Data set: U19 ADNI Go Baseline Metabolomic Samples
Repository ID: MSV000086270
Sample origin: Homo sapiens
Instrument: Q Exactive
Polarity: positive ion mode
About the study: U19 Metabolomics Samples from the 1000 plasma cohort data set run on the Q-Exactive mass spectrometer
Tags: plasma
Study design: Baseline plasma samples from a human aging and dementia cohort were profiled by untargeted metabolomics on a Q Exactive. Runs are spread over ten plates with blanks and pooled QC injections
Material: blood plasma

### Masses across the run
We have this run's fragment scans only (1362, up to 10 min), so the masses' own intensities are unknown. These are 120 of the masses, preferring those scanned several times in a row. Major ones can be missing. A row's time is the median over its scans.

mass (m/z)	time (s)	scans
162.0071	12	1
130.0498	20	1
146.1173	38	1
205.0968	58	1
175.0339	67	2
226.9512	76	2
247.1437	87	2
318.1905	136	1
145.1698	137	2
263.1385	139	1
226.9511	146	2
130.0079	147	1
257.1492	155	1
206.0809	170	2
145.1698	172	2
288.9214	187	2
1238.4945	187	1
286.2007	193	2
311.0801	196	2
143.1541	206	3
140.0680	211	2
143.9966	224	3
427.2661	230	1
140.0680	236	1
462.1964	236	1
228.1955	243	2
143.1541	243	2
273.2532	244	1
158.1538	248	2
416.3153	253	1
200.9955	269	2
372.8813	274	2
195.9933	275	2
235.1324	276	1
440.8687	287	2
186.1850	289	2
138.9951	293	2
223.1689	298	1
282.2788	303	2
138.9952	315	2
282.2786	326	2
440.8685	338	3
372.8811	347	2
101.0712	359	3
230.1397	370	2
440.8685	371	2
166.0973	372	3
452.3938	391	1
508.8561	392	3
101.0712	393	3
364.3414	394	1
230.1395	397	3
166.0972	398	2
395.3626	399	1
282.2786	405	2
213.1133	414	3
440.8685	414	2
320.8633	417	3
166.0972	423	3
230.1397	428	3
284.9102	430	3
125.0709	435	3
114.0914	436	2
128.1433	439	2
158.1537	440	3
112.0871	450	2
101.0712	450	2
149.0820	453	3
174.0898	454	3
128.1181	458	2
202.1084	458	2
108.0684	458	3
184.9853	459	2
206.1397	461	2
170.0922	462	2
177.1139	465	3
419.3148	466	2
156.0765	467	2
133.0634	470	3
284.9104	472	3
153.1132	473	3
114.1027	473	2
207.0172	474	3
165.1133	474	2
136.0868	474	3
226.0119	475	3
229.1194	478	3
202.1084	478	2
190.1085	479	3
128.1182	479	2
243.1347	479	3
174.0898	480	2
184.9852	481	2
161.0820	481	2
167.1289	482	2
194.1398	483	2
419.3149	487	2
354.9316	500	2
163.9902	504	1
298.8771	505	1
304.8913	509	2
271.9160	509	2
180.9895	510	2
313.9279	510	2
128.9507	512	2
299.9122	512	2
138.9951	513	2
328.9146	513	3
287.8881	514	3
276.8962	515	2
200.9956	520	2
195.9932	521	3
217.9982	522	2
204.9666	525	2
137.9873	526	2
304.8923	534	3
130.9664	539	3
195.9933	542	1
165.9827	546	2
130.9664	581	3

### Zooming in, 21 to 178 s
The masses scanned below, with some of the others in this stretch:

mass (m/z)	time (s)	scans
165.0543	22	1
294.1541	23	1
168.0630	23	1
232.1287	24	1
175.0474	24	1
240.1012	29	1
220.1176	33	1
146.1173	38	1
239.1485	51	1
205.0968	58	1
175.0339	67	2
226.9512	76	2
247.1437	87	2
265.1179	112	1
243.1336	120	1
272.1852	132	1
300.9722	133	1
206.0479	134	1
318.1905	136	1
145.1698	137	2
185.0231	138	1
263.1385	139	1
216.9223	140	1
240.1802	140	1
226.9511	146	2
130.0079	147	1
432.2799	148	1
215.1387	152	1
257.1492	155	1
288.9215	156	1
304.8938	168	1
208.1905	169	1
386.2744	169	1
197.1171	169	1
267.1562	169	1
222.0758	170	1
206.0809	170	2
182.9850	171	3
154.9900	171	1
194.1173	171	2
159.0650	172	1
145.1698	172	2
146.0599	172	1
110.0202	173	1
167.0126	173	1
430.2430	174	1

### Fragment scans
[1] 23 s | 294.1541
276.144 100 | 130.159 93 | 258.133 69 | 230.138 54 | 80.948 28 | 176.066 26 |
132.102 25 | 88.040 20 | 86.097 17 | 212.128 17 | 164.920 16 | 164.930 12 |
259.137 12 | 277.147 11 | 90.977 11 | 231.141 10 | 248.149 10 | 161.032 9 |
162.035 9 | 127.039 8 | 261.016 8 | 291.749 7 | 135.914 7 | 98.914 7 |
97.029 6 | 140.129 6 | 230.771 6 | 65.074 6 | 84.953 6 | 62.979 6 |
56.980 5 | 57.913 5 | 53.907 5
Likely formula C12H23NO7 ([M+H]+, ion C12H24NO7+).
Fragment ions: m/z 276.144 C12H22NO6+ (loss of H2O); m/z 258.133 C12H20NO5+ (loss of 2 H2O); m/z 248.149 C11H22NO5+ (loss of CH2O2); m/z 230.138 C11H20NO4+ (loss of CH2O2 + H2O); m/z 212.128 C11H18NO3+; m/z 132.102 C6H14NO2+ (loss of C6H10O5); m/z 130.159 C8H20N+ (loss of C4H4O7); m/z 127.039 C6H7O3+; m/z 97.029 C5H5O2+; m/z 88.040 C3H6NO2+; m/z 86.097 C5H12N+

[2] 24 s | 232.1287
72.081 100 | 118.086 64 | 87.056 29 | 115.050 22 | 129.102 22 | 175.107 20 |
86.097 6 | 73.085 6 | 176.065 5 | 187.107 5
The ion is C9H18N3O4+. Likely class: Carboxylic acids and derivatives.
Fragment ions: m/z 187.107 C8H15N2O3+ (loss of CH3NO); m/z 175.107 C7H15N2O3+ (loss of C2H3NO); m/z 129.102 C6H13N2O+ (loss of C3H5NO3); m/z 118.086 C5H12NO2+ (loss of C4H6N2O2); m/z 115.050 C4H7N2O2+ (loss of C5H11NO2); m/z 87.056 C3H7N2O+ (loss of C6H11NO3); m/z 86.097 C5H12N+ (loss of C4H6N2O4); m/z 72.081 C4H10N+ (loss of C5H8N2O4)

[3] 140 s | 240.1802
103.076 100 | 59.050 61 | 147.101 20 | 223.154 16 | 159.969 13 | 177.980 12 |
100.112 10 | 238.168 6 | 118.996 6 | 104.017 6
Best structure, with high confidence: Tetraglyme, COCCOCCOCCOCCOC (C10H22O5, [M+NH4]+). Likely class: Organooxygen compounds.
Structure candidates for C10H22O5 [M+NH4]+, most likely first: Tetraglyme, COCCOCCOCCOCCOC (96%); none of these (4%)
Fragment ions: m/z 223.154 C10H23O5+ (loss of NH3); m/z 147.101 C7H15O3+ (*CCOCCOCCOC); m/z 103.076 C5H11O2+ (*CCOCCOC); m/z 59.050 C3H7O+

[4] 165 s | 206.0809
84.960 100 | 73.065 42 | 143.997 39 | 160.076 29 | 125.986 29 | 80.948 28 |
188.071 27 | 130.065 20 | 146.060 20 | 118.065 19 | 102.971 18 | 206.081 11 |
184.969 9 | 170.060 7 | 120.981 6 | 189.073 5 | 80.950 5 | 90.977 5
Ion formula probably C11H12NO3+. Some main peaks are unassigned, so the spectrum may be mixed.

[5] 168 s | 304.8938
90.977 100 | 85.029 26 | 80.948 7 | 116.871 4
Likely inorganic or metal-containing ion.

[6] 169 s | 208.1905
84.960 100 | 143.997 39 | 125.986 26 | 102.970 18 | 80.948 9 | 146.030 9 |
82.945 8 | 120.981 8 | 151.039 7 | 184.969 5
Ion formula probably C10H26NO3+. This ion alone may not settle the call. Some main peaks are unassigned, so the spectrum may be mixed.

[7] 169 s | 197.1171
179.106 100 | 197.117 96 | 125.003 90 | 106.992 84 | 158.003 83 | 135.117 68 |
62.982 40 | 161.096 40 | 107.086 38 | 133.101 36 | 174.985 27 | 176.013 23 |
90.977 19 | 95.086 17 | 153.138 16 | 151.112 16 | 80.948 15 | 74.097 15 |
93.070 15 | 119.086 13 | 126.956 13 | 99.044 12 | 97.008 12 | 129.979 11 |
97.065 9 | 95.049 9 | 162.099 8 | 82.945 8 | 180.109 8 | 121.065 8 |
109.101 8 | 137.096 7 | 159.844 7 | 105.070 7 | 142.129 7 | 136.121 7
[M+H]+ of C11H16O3, probably Loliolide, CC1(C)CC(O)CC2(C)OC(=O)C=C12.

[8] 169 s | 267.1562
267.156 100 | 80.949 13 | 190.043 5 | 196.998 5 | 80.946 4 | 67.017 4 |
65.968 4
Ion formula probably C13H24NaO4+. This ion alone may not settle the call.

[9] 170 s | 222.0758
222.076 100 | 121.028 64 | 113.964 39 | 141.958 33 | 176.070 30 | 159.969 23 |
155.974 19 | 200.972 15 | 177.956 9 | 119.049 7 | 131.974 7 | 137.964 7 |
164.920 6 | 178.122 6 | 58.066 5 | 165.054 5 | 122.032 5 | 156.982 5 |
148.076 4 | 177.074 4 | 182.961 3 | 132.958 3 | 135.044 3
Ion formula probably C11H12NO4+.

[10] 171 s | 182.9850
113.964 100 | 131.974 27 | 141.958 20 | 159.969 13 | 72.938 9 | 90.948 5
Likely inorganic or metal-containing ion.

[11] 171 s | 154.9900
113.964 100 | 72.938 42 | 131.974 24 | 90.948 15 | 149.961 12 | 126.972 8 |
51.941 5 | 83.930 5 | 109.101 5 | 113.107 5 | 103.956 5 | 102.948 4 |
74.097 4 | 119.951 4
Likely inorganic or metal-containing ion.

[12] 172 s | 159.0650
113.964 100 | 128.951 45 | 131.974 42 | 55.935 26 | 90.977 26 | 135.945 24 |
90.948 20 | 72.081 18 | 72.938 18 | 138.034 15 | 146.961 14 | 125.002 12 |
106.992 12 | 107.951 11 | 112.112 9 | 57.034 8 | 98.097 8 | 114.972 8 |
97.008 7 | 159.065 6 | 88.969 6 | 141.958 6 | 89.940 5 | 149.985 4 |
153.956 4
Ion formula probably C7H11O4+. Possibly formed in the source. Some main peaks are unassigned, so the spectrum may be mixed.

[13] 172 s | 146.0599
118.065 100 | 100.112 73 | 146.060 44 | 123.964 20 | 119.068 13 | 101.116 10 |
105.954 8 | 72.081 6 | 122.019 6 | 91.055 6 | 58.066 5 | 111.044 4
The ion is C9H8NO+.

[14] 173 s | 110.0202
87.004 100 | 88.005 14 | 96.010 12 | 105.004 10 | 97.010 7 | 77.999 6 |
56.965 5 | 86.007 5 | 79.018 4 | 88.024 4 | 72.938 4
Likely inorganic or metal-containing ion.

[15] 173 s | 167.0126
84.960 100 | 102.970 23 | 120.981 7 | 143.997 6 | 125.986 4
Likely inorganic or metal-containing ion.

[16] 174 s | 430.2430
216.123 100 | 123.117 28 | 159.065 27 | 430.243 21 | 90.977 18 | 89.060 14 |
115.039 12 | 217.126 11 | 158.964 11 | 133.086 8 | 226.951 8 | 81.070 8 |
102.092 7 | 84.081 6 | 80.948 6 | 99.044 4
[M+H]+ of C21H35NO8, probably COC(=O)CCC(=O)OCCN1C(C)(C)CC(OC(=O)CCC(=O)OC)CC1(C)C.
Structure candidates for C21H35NO8 [M+H]+, most likely first: COC(=O)CCC(=O)OCCN1C(C)(C)CC(OC(=O)CCC(=O)OC)CC1(C)C (76%); none of these (24%)
Fragment ions: m/z 430.243 C21H36NO8+ (precursor); m/z 216.123 C10H18NO4+; m/z 159.065 C7H11O4+ (*CCOC(=O)CCC(=O)OC); m/z 133.086 C6H13O3+; m/z 123.117 C9H15+; m/z 115.039 C5H7O3+ (*C(=O)CCC(=O)OC); m/z 102.092 C5H12NO+; m/z 99.044 C5H7O2+; m/z 89.060 C4H9O2+ (*CCC(=O)OC); m/z 84.081 C5H10N+ tetrahydropyridinium (piperidine type); m/z 81.070 C6H9+

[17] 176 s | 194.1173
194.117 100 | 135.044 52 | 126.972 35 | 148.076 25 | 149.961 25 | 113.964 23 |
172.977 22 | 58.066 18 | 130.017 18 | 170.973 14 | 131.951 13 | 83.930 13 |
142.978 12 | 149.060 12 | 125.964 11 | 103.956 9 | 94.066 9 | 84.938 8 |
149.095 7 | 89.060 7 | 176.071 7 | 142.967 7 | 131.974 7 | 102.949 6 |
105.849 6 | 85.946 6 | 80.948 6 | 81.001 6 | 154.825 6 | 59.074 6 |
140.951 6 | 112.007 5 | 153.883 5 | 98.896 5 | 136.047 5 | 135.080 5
Likely formula C11H15NO2 ([M+H]+, ion C11H16NO2+).

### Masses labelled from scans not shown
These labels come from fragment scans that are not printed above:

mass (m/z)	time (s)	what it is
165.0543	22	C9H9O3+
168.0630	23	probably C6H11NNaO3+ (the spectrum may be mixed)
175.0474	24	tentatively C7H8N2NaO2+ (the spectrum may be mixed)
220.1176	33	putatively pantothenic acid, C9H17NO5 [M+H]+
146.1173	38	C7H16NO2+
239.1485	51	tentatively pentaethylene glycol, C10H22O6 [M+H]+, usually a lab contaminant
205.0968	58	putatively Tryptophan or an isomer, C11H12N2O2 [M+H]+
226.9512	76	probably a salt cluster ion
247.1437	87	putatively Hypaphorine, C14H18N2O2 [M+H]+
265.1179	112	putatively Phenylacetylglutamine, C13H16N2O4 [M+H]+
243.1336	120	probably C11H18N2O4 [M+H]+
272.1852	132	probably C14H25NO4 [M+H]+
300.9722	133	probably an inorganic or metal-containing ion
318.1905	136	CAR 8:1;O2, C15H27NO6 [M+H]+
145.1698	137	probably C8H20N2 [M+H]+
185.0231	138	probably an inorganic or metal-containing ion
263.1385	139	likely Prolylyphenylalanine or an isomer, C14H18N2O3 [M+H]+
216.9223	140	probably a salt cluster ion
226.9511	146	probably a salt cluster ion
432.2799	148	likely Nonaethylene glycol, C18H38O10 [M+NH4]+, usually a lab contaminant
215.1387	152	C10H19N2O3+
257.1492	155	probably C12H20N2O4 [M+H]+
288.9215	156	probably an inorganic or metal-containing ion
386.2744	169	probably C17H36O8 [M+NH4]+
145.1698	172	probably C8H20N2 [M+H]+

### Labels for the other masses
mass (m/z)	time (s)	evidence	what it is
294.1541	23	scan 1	probably C12H23NO7 [M+H]+
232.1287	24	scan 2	C9H18N3O4+
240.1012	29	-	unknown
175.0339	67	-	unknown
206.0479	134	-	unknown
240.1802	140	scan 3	Tetraglyme, C10H22O5 [M+NH4]+, usually a lab contaminant
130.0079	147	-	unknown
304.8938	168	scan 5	probably an inorganic or metal-containing ion
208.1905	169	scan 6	tentatively C10H26NO3+ (the spectrum may be mixed)
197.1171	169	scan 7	likely Loliolide, C11H16O3 [M+H]+
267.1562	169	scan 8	tentatively C13H24NaO4+
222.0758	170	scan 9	tentatively C11H12NO4+
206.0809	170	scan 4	tentatively C11H12NO3+ (the spectrum may be mixed)
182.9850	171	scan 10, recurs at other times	probably an inorganic or metal-containing ion (perhaps background, or a peak's tail)
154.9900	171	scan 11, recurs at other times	probably an inorganic or metal-containing ion (perhaps background, or a peak's tail)
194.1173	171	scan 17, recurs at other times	probably C11H15NO2 [M+H]+ (perhaps background, or a peak's tail)
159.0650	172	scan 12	tentatively C7H11O4+ (the spectrum may be mixed)
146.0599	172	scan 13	probably C9H8NO+
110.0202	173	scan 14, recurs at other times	probably an inorganic or metal-containing ion (perhaps background, or a peak's tail)
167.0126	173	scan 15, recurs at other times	probably an inorganic or metal-containing ion (perhaps background, or a peak's tail)
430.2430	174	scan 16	likely COC(=O)CCC(=O)OCCN1C(C)(C)CC(OC(=O)CCC(=O)OC)CC1(C)C, C21H35NO8 [M+H]+, usually a lab contaminant